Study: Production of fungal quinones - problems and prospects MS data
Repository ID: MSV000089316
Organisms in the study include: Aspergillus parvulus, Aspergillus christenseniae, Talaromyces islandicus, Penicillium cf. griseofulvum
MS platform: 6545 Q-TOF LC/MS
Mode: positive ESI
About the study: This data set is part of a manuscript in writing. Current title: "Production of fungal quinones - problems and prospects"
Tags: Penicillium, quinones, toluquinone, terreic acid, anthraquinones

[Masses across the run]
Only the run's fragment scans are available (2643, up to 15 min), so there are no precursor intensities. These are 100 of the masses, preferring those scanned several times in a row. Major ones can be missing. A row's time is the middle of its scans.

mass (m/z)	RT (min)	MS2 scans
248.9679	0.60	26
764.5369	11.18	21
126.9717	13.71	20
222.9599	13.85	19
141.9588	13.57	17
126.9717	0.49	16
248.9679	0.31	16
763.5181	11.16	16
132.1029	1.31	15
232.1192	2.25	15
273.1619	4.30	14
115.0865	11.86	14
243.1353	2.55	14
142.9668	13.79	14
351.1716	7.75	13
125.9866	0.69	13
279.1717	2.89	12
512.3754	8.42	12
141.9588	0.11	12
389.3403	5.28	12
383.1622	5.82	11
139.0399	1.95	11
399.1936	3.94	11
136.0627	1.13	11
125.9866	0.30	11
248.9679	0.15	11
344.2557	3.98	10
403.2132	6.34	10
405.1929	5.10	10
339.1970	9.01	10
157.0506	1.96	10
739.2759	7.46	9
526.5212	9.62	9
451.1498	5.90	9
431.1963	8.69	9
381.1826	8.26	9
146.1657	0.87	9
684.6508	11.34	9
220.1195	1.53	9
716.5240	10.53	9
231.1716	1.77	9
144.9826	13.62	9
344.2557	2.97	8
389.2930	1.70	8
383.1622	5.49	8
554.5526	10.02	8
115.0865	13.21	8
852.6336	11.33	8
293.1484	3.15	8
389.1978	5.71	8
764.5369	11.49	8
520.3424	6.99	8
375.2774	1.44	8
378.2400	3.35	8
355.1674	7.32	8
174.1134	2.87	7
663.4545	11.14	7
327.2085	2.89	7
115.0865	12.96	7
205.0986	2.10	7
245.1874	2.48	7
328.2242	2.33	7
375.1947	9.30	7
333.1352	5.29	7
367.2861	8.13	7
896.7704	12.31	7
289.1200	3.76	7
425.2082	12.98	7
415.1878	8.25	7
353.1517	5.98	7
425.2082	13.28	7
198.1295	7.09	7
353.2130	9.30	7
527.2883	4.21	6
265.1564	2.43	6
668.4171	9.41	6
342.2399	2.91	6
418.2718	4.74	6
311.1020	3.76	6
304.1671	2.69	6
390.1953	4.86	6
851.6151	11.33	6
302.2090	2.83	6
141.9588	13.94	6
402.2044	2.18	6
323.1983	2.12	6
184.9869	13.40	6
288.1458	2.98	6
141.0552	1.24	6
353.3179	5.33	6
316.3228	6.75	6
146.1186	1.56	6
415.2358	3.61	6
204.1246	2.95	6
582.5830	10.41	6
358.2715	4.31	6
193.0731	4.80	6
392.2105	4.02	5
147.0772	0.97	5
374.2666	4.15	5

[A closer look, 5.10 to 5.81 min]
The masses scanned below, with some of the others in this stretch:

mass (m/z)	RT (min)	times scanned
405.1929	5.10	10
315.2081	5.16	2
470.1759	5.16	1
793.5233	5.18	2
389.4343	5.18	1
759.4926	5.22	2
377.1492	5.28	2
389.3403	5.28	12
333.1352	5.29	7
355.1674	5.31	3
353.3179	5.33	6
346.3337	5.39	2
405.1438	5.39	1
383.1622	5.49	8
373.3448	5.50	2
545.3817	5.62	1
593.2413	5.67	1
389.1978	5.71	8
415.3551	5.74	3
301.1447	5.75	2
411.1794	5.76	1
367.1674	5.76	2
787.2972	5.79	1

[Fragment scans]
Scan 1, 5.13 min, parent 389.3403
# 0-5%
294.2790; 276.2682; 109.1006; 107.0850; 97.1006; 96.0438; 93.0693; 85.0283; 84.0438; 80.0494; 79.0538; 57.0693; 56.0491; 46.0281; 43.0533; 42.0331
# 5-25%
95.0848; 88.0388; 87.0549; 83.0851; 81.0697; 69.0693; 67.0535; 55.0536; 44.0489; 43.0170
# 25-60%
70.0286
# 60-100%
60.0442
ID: Ion C21H45N2O4+, likely [M+H]+ of C21H44N2O4; structure open. Confidence 0.94.
Fragment ions: 95.0848: C7H11+ | 88.0388: C3H6NO2+ | 87.0549: C3H7N2O+ | 84.0438: C4H6NO+ | 83.0851: C6H11+ | 81.0697: C6H9+ | 70.0286: C3H4NO+ | 69.0693: C5H9+ | 67.0535: C5H7+ | 60.0442: C2H6NO+ | 55.0536: C4H7+ | 44.0489: C2H6N+ | 43.0170: C2H3O+

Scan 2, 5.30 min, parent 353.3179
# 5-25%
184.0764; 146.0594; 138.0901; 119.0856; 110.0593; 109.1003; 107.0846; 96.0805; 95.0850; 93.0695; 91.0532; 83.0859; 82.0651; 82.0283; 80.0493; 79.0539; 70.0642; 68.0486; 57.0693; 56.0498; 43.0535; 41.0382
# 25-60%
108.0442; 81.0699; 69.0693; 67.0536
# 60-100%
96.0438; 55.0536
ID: Ion C21H41N2O2+, likely [M+H]+ of C21H40N2O2; structure open. This scan alone may not settle the call. Confidence 0.87.
Fragment ions: 138.0901: C8H12NO+ | 119.0856: C9H11+ | 110.0593: C6H8NO+ | 109.1003: C8H13+ | 108.0442: C6H6NO+ | 107.0846: C8H11+ | 96.0805: C6H10N+ | 96.0438: C5H6NO+ | 95.0850: C7H11+ | 93.0695: C7H9+ | 91.0532: C7H7+ | 83.0859: C6H11+ | 82.0651: C5H8N+ | 82.0283: C4H4NO+ | 81.0699: C6H9+ | 80.0493: C5H6N+ | 79.0539: C6H7+ | 70.0642: C4H8N+ | 69.0693: C5H9+ | 68.0486: C4H6N+ | 67.0536: C5H7+ | 57.0693: C4H9+ | 56.0498: C3H6N+ | 55.0536: C4H7+ | 43.0535: C3H7+ | 41.0382: C3H5+

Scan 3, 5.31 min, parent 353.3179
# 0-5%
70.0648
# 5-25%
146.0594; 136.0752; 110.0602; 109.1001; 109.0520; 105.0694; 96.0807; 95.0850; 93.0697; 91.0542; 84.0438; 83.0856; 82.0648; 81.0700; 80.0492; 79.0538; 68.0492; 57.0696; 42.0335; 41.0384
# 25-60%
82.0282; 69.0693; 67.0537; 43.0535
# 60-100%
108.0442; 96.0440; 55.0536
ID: Ion C21H41N2O2+, likely [M+H]+ of C21H40N2O2; structure open. This scan alone may not settle the call. Confidence 0.87.
Fragment ions: 136.0752: C8H10NO+ | 110.0602: C6H8NO+ | 109.1001: C8H13+ | 109.0520: C6H7NO+• | 108.0442: C6H6NO+ | 105.0694: C8H9+ | 96.0807: C6H10N+ | 96.0440: C5H6NO+ | 95.0850: C7H11+ | 93.0697: C7H9+ | 91.0542: C7H7+ | 84.0438: C4H6NO+ | 83.0856: C6H11+ | 82.0648: C5H8N+ | 82.0282: C4H4NO+ | 81.0700: C6H9+ | 80.0492: C5H6N+ | 79.0538: C6H7+ | 70.0648: C4H8N+ | 69.0693: C5H9+ | 68.0492: C4H6N+ | 67.0537: C5H7+ | 57.0696: C4H9+ | 55.0536: C4H7+ | 43.0535: C3H7+ | 42.0335: C2H4N+ | 41.0384: C3H5+

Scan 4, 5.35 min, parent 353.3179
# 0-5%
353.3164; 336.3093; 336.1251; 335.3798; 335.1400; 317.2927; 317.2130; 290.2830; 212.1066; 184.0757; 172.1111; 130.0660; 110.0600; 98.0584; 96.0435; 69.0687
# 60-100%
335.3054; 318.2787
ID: Ion C21H41N2O2+, likely [M+H]+ of C21H40N2O2; structure open. Confidence 0.85.
Fragment ions: 353.3164: C21H41N2O2+ (precursor) | 335.3054: C21H39N2O+ loss of H2O | 318.2787: C21H36NO+ loss of H2O + NH3

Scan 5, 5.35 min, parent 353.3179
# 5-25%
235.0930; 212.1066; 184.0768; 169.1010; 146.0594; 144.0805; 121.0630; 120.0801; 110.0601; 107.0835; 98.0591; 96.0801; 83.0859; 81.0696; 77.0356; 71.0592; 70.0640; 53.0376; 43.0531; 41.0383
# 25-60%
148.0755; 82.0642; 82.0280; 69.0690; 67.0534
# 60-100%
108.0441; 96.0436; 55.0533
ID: Ion C21H41N2O2+, likely [M+H]+ of C21H40N2O2; structure open. This scan alone may not settle the call. Confidence 0.87.
Fragment ions: 169.1010: C13H13+ | 148.0755: C9H10NO+ | 144.0805: C10H10N+ | 120.0801: C8H10N+ | 110.0601: C6H8NO+ | 108.0441: C6H6NO+ | 98.0591: C5H8NO+ | 96.0801: C6H10N+ | 96.0436: C5H6NO+ | 83.0859: C6H11+ | 82.0642: C5H8N+ | 82.0280: C4H4NO+ | 81.0696: C6H9+ | 71.0592: C3H7N2+ | 70.0640: C4H8N+ | 69.0690: C5H9+ | 67.0534: C5H7+ | 55.0533: C4H7+ | 53.0376: C4H5+ | 43.0531: C3H7+ | 41.0383: C3H5+

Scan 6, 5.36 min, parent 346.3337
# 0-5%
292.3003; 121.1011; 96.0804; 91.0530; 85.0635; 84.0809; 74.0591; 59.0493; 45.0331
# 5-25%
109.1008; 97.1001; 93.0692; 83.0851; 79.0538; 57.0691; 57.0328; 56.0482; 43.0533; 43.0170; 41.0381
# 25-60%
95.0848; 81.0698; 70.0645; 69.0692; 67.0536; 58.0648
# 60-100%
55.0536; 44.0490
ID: Ion C20H44NO3+, likely [M+H]+ of C20H43NO3; structure open. Confidence 0.98.
Fragment ions: 292.3003: C20H38N+ loss of 3 H2O | 109.1008: C8H13+ | 97.1001: C7H13+ | 95.0848: C7H11+ | 93.0692: C7H9+ | 83.0851: C6H11+ | 81.0698: C6H9+ | 79.0538: C6H7+ | 70.0645: C4H8N+ | 69.0692: C5H9+ | 67.0536: C5H7+ | 58.0648: C3H8N+ | 57.0691: C4H9+ | 57.0328: C3H5O+ | 56.0482: C3H6N+ | 55.0536: C4H7+ | 44.0490: C2H6N+ | 43.0533: C3H7+ | 43.0170: C2H3O+ | 41.0381: C3H5+

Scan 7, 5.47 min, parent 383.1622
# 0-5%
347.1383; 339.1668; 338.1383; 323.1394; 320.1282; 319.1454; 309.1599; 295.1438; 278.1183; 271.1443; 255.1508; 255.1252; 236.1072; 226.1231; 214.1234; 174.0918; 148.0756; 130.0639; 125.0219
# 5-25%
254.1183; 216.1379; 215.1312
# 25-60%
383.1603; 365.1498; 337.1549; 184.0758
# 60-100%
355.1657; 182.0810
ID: Ion C21H23N2O5+; neutral C21H22N2O5, RDBE 12; structure open.
Fragment ions: 383.1603: C21H23N2O5+ (precursor) | 365.1498: C21H21N2O4+ loss of H2O | 355.1657: C20H23N2O4+ loss of CO | 337.1549: C20H21N2O3+ loss of CH2O2 | 254.1183: C16H16NO2+ | 216.1379: C14H18NO+ | 215.1312: C14H17NO+• | 184.0758: C12H10NO+ | 182.0810: C9H12NO3+

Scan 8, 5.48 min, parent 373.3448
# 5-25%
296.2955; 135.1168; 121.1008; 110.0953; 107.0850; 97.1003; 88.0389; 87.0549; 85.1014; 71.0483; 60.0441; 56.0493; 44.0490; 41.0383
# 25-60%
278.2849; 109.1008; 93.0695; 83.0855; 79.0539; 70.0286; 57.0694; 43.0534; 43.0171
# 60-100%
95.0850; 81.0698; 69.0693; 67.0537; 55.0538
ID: Ion C21H45N2O3+, likely [M+H]+ of C21H44N2O3; structure open. Confidence 0.97. Class: Fatty Acyls.
Fragment ions: 296.2955: C19H38NO+ loss of C2H7NO2 | 278.2849: C19H36N+ | 135.1168: C10H15+ | 121.1008: C9H13+ | 110.0953: C7H12N+ | 109.1008: C8H13+ | 107.0850: C8H11+ | 97.1003: C7H13+ | 95.0850: C7H11+ | 93.0695: C7H9+ | 88.0389: C3H6NO2+ | 87.0549: C3H7N2O+ | 85.1014: C6H13+ | 83.0855: C6H11+ | 81.0698: C6H9+ | 79.0539: C6H7+ | 71.0483: C4H7O+ | 70.0286: C3H4NO+ | 69.0693: C5H9+ | 67.0537: C5H7+ | 60.0441: C2H6NO+ | 57.0694: C4H9+ | 56.0493: C3H6N+ | 55.0538: C4H7+ | 44.0490: C2H6N+ | 43.0534: C3H7+ | 43.0171: C2H3O+ | 41.0383: C3H5+

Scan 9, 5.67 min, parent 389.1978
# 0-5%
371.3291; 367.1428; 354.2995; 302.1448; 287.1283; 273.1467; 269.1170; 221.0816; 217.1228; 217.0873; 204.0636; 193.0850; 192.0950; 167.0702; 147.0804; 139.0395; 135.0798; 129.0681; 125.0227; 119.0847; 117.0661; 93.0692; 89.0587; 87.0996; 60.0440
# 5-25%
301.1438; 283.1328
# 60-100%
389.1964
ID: Level 3: C22H28O6 | [M+H]+ | 7-desmethylcitreoviridin or isomer | COc1cc(=O)oc(C=CC=CC=CC=CC2(C)OC(C)C(C)(O)C2O)c1C. Belongs to Organoheterocyclic compounds > Pyrans.
Fragment ions: 389.1964: C22H29O6+ (precursor) | 301.1438: C18H21O4+ loss of C4H8O2 | 283.1328: C18H19O3+ | 273.1467: C17H21O3+ | 221.0816: C12H13O4+ | 193.0850: C11H13O3+ | 167.0702: C9H11O3+ | 147.0804: C10H11O+ | 139.0395: C7H7O3+ | 125.0227: C6H5O3+ | 119.0847: C9H11+

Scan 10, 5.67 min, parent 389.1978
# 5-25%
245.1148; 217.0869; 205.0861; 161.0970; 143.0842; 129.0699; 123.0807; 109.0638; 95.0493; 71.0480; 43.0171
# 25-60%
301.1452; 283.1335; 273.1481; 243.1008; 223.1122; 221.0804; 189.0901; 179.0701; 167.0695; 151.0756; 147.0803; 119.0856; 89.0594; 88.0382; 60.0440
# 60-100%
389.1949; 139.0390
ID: [M+H]+ of C22H28O6; a weak lead is 7-desmethylcitreoviridin, COc1cc(=O)oc(C=CC=CC=CC=CC2(C)OC(C)C(C)(O)C2O)c1C or something close to it. Confidence 0.59. Class: Pyrans.
Fragment ions: 389.1949: C22H29O6+ (precursor) | 283.1335: C18H19O3+ | 273.1481: C17H21O3+ | 245.1148: C15H17O3+ | 243.1008: C15H15O3+ | 223.1122: C16H15O+ | 221.0804: C12H13O4+ | 205.0861: C12H13O3+ | 189.0901: C12H13O2+ | 179.0701: C10H11O3+ | 167.0695: C9H11O3+ | 151.0756: C9H11O2+ | 147.0803: C10H11O+ | 143.0842: C11H11+ | 139.0390: C7H7O3+ | 129.0699: C10H9+ | 123.0807: C8H11O+ | 119.0856: C9H11+ | 109.0638: C7H9O+ | 95.0493: C6H7O+ | 71.0480: C4H7O+ | 43.0171: C2H3O+
Ranked candidates for C22H28O6 [M+H]+: 7-desmethylcitreoviridin, COc1cc(=O)oc(C=CC=CC=CC=CC2(C)OC(C)C(C)(O)C2O)c1C 0.29 | COc1cc(=O)oc(C=CC=CC=CC(C)=CC2(C)OCC(C)(O)C2O)c1C 0.06 | none of these 0.65

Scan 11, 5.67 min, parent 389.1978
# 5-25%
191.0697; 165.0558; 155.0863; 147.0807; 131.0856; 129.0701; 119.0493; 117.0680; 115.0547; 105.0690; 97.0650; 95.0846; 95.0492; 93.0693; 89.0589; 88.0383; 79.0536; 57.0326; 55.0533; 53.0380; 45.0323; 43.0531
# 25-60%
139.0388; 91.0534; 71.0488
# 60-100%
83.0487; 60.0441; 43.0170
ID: [M+H]+ of C22H28O6; best candidate, uncertain: 7-desmethylcitreoviridin, COc1cc(=O)oc(C=CC=CC=CC=CC2(C)OC(C)C(C)(O)C2O)c1C. Confidence 0.55.
Fragment ions: 191.0697: C11H11O3+ | 147.0807: C10H11O+ | 139.0388: C7H7O3+ | 131.0856: C10H11+ | 129.0701: C10H9+ | 119.0493: C8H7O+ | 115.0547: C9H7+ | 105.0690: C8H9+ | 97.0650: C6H9O+ | 95.0846: C7H11+ | 95.0492: C6H7O+ | 93.0693: C7H9+ | 91.0534: C7H7+ | 83.0487: C5H7O+ | 79.0536: C6H7+ | 71.0488: C4H7O+ | 57.0326: C3H5O+ | 55.0533: C4H7+ | 53.0380: C4H5+ | 45.0323: C2H5O+ | 43.0531: C3H7+ | 43.0170: C2H3O+
Ranked candidates for C22H28O6 [M+H]+: 7-desmethylcitreoviridin, COc1cc(=O)oc(C=CC=CC=CC=CC2(C)OC(C)C(C)(O)C2O)c1C 0.55 | COc1cc(=O)oc(C=CC=CC=CC(C)=CC2(C)OCC(C)(O)C2O)c1C 0.21 | none of these 0.24

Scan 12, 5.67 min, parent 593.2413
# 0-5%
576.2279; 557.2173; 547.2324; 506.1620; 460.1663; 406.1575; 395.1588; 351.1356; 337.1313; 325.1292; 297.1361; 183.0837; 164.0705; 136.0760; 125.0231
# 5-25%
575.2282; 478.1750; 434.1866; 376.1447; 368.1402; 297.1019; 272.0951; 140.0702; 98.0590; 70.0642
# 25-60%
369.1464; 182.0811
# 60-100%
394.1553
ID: Candidate ion formulas, none certain: C34H33N4O6+ 0.11. Neutral losses: H2O to 575.2282. Low-mass fragments fit 70.0642 C4H8N+.

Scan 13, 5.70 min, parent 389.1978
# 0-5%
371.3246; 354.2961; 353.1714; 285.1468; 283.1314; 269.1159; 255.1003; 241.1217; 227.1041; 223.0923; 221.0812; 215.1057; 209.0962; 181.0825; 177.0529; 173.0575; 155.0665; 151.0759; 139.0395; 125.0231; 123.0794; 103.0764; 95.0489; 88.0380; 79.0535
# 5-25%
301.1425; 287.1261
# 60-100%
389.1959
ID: Ion C22H29O6+, likely [M+H]+ of C22H28O6; structure open. Confidence 0.80.
Fragment ions: 389.1959: C22H29O6+ (precursor) | 353.1714: C22H25O4+ loss of 2 H2O | 301.1425: C18H21O4+ loss of C4H8O2 | 287.1261: C17H19O4+ | 285.1468: C18H21O3+ | 283.1314: C18H19O3+ | 269.1159: C17H17O3+ | 255.1003: C16H15O3+ | 241.1217: C16H17O2+ | 221.0812: C12H13O4+ | 215.1057: C14H15O2+ | 209.0962: C15H13O+ | 177.0529: C10H9O3+ | 151.0759: C9H11O2+ | 139.0395: C7H7O3+ | 125.0231: C6H5O3+ | 123.0794: C8H11O+ | 95.0489: C6H7O+ | 79.0535: C6H7+
Ranked candidates for C22H28O6 [M+H]+: 7-desmethylcitreoviridin, COc1cc(=O)oc(C=CC=CC=CC=CC2(C)OC(C)C(C)(O)C2O)c1C 0.45 | none of these 0.55

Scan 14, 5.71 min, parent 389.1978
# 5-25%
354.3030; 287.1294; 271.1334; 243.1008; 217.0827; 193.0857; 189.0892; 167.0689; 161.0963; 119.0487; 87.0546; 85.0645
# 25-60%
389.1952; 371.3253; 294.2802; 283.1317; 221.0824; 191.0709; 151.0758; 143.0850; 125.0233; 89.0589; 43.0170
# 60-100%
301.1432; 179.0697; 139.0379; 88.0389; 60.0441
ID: [M+H]+ of C22H28O6; best candidate, uncertain: 7-desmethylcitreoviridin, COc1cc(=O)oc(C=CC=CC=CC=CC2(C)OC(C)C(C)(O)C2O)c1C. Confidence 0.55. Class: Pyrans.
Fragment ions: 389.1952: C22H29O6+ (precursor) | 301.1432: C18H21O4+ loss of C4H8O2 | 283.1317: C18H19O3+ | 271.1334: C17H19O3+ | 243.1008: C15H15O3+ | 193.0857: C11H13O3+ | 191.0709: C11H11O3+ | 189.0892: C12H13O2+ | 179.0697: C10H11O3+ | 167.0689: C9H11O3+ | 161.0963: C11H13O+ | 151.0758: C9H11O2+ | 143.0850: C11H11+ | 139.0379: C7H7O3+ | 125.0233: C6H5O3+ | 119.0487: C8H7O+ | 85.0645: C5H9O+ | 43.0170: C2H3O+
Ranked candidates for C22H28O6 [M+H]+: 7-desmethylcitreoviridin, COc1cc(=O)oc(C=CC=CC=CC=CC2(C)OC(C)C(C)(O)C2O)c1C 0.55 | COc1cc(=O)oc(C=CC=CC=CC(C)=CC2(C)OCC(C)(O)C2O)c1C 0.14 | none of these 0.31

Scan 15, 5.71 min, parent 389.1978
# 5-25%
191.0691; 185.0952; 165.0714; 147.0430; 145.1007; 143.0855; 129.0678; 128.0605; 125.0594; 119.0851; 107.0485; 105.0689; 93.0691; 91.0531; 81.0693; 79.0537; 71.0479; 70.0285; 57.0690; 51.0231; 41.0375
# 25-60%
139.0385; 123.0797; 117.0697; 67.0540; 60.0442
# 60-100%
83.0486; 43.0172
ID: Likely 7-desmethylcitreoviridin, COc1cc(=O)oc(C=CC=CC=CC=CC2(C)OC(C)C(C)(O)C2O)c1C or a close isomer (C22H28O6, [M+H]+). Confidence 0.83.
Fragment ions: 191.0691: C11H11O3+ | 185.0952: C13H13O+ | 147.0430: C9H7O2+ | 145.1007: C11H13+ | 143.0855: C11H11+ | 139.0385: C7H7O3+ | 128.0605: C10H8+• | 125.0594: C7H9O2+ | 123.0797: C8H11O+ | 119.0851: C9H11+ | 117.0697: C9H9+ | 107.0485: C7H7O+ | 105.0689: C8H9+ | 93.0691: C7H9+ | 91.0531: C7H7+ | 83.0486: C5H7O+ | 81.0693: C6H9+ | 79.0537: C6H7+ | 71.0479: C4H7O+ | 67.0540: C5H7+ | 57.0690: C4H9+ | 51.0231: C4H3+ | 43.0172: C2H3O+ | 41.0375: C3H5+
Ranked candidates for C22H28O6 [M+H]+: 7-desmethylcitreoviridin, COc1cc(=O)oc(C=CC=CC=CC=CC2(C)OC(C)C(C)(O)C2O)c1C 0.46 | COc1cc(=O)oc(C=CC=CC=CC(C)=CC2(C)OCC(C)(O)C2O)c1C 0.19 | COc1cc(=O)oc(C=CC=CC=CC2CC3(C)OC(C)C(C)(O2)C3O)c1C (in silico) 0.03 | none of these 0.32

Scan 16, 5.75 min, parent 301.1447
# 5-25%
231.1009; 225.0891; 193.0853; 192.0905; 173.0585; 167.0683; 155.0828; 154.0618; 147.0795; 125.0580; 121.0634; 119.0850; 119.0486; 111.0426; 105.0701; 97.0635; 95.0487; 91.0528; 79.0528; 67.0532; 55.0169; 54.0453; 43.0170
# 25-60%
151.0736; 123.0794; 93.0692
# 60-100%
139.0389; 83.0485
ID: Ion formula probably C18H21O4+. May be an in-source fragment. Confidence 0.55.
Fragment ions: 231.1009: C14H15O3+ loss of C4H6O | 225.0891: C15H13O2+ loss of C3H8O2 | 193.0853: C11H13O3+ | 173.0585: C11H9O2+ | 154.0618: C8H10O3+• | 147.0795: C10H11O+ | 139.0389: C7H7O3+ | 123.0794: C8H11O+ | 121.0634: C8H9O+ | 119.0850: C9H11+ | 119.0486: C8H7O+ | 111.0426: C6H7O2+ | 105.0701: C8H9+ | 97.0635: C6H9O+ | 95.0487: C6H7O+ | 93.0692: C7H9+ | 91.0528: C7H7+ | 83.0485: C5H7O+ | 79.0528: C6H7+ | 67.0532: C5H7+ | 55.0169: C3H3O+ | 43.0170: C2H3O+

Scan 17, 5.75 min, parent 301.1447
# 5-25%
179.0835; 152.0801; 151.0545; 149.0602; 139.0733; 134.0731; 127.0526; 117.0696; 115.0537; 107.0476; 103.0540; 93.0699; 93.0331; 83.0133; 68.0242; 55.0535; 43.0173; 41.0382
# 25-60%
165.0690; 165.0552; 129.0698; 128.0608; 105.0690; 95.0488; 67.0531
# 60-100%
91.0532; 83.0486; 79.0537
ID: Ion formula C18H21O4+; adduct and structure open. May be an in-source fragment. Confidence 0.95.
Fragment ions: 165.0690: C13H9+ | 165.0552: C9H9O3+ | 151.0545: C12H7+ | 149.0602: C9H9O2+ | 134.0731: C9H10O+• | 129.0698: C10H9+ | 128.0608: C10H8+• | 117.0696: C9H9+ | 115.0537: C9H7+ | 105.0690: C8H9+ | 103.0540: C8H7+ | 95.0488: C6H7O+ | 93.0699: C7H9+ | 93.0331: C6H5O+ | 91.0532: C7H7+ | 83.0486: C5H7O+ | 83.0133: C4H3O2+ | 79.0537: C6H7+ | 67.0531: C5H7+ | 55.0535: C4H7+ | 43.0173: C2H3O+ | 41.0382: C3H5+

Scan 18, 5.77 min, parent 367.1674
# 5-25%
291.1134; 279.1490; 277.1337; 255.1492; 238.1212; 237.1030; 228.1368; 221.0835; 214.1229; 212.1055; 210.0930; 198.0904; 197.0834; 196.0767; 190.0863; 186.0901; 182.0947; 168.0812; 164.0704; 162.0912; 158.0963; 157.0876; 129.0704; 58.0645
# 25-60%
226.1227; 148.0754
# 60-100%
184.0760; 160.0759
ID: Candidate ion formulas, none certain: C21H23N2O4+ 0.69. Top candidate: [M+H]+ of C21H22N2O4. Under C21H23N2O4+: fragment formulas: 291.1134 C18H15N2O2+, 279.1490 C18H19N2O+, 277.1337 C18H17N2O+, 255.1492 C16H19N2O+, 238.1212 C16H16NO+, 237.1030 C15H13N2O+, 228.1368 C15H18NO+, 226.1227 C15H16NO+, 214.1229 C14H16NO+, 212.1055 C14H14NO+, 198.0904 C13H12NO+, 190.0863 C11H12NO2+, 186.0901 C12H12NO+, 184.0760 C12H10NO+, 182.0947 C13H12N+, 168.0812 C12H10N+, 164.0704 C9H10NO2+, 162.0912 C10H12NO+, 160.0759 C10H10NO+, 158.0963 C11H12N+, 148.0754 C9H10NO+, 129.0704 C10H9+, 58.0645 C3H8N+. Neutral losses: C5H7NO3 to 238.1212.

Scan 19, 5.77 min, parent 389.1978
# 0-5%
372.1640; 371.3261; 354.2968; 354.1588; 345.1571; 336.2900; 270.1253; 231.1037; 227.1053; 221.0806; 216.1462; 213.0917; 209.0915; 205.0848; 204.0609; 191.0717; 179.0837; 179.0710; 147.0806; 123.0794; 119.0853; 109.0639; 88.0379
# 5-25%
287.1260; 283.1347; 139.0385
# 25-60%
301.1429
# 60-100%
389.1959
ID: [M+H]+ of C22H28O6, probably 7-desmethylcitreoviridin, COc1cc(=O)oc(C=CC=CC=CC=CC2(C)OC(C)C(C)(O)C2O)c1C. Confidence 0.82.
Fragment ions: 389.1959: C22H29O6+ (precursor) | 301.1429: C18H21O4+ loss of C4H8O2 | 287.1260: C17H19O4+ | 227.1053: C15H15O2+ | 221.0806: C12H13O4+ | 213.0917: C14H13O2+ | 205.0848: C12H13O3+ | 179.0837: C14H11+ | 179.0710: C10H11O3+ | 147.0806: C10H11O+ | 139.0385: C7H7O3+ | 123.0794: C8H11O+ | 119.0853: C9H11+ | 109.0639: C7H9O+
Ranked candidates for C22H28O6 [M+H]+: 7-desmethylcitreoviridin, COc1cc(=O)oc(C=CC=CC=CC=CC2(C)OC(C)C(C)(O)C2O)c1C 0.82 | COc1cc(=O)oc(C=CC=CC=CC(C)=CC2(C)OCC(C)(O)C2O)c1C 0.03 | none of these 0.15

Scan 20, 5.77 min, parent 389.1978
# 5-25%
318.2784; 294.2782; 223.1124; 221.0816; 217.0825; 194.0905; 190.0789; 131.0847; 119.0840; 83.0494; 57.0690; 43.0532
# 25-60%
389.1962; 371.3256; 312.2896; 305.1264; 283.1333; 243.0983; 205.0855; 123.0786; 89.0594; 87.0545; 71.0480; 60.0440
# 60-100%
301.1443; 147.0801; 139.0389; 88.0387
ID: Ion formula C22H29O6+; adduct and structure open. Confidence 0.91. Class: Pyrans.
Fragment ions: 389.1962: C22H29O6+ (precursor) | 301.1443: C18H21O4+ loss of C4H8O2 | 283.1333: C18H19O3+ | 223.1124: C16H15O+ | 221.0816: C12H13O4+ | 205.0855: C12H13O3+ | 147.0801: C10H11O+ | 139.0389: C7H7O3+ | 131.0847: C10H11+ | 119.0840: C9H11+ | 83.0494: C5H7O+ | 71.0480: C4H7O+ | 57.0690: C4H9+ | 43.0532: C3H7+

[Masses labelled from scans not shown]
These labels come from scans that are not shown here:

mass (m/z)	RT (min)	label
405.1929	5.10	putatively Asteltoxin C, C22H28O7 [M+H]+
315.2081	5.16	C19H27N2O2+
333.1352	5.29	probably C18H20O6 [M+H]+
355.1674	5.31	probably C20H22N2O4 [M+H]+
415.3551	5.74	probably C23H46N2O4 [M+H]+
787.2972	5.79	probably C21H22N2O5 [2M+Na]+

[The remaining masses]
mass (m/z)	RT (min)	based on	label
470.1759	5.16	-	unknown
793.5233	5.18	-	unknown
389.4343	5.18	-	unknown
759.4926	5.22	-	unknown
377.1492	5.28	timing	probably [M+Na]+ of the molecule that gives 355.1674 (C20H22N2O4)
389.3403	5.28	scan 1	probably C21H44N2O4 [M+H]+
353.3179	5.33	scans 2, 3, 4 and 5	probably C21H40N2O2 [M+H]+
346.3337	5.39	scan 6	probably C20H43NO3 [M+H]+
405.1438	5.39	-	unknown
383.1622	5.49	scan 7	C21H23N2O5+
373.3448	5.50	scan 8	probably C21H44N2O3 [M+H]+
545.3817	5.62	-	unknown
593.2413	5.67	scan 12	unknown
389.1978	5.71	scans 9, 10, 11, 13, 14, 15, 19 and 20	likely 7-desmethylcitreoviridin or an isomer, C22H28O6 [M+H]+
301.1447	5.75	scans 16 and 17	tentatively C18H21O4+
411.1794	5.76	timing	probably [M+Na]+ of the molecule that gives 389.1978 (likely 7-desmethylcitreoviridin or an isomer)
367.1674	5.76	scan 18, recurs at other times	unknown (perhaps background, or a peak's tail)

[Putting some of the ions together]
- At 5.31 min, 2 masses probably come from one molecule, C20H22N2O4: 355.1674 [M+H]+ and 377.1492 [M+Na]+.
- At 5.71 min, 2 masses probably come from one molecule, likely 7-desmethylcitreoviridin or an isomer (C22H28O6): 389.1978 [M+H]+ and 411.1794 [M+Na]+.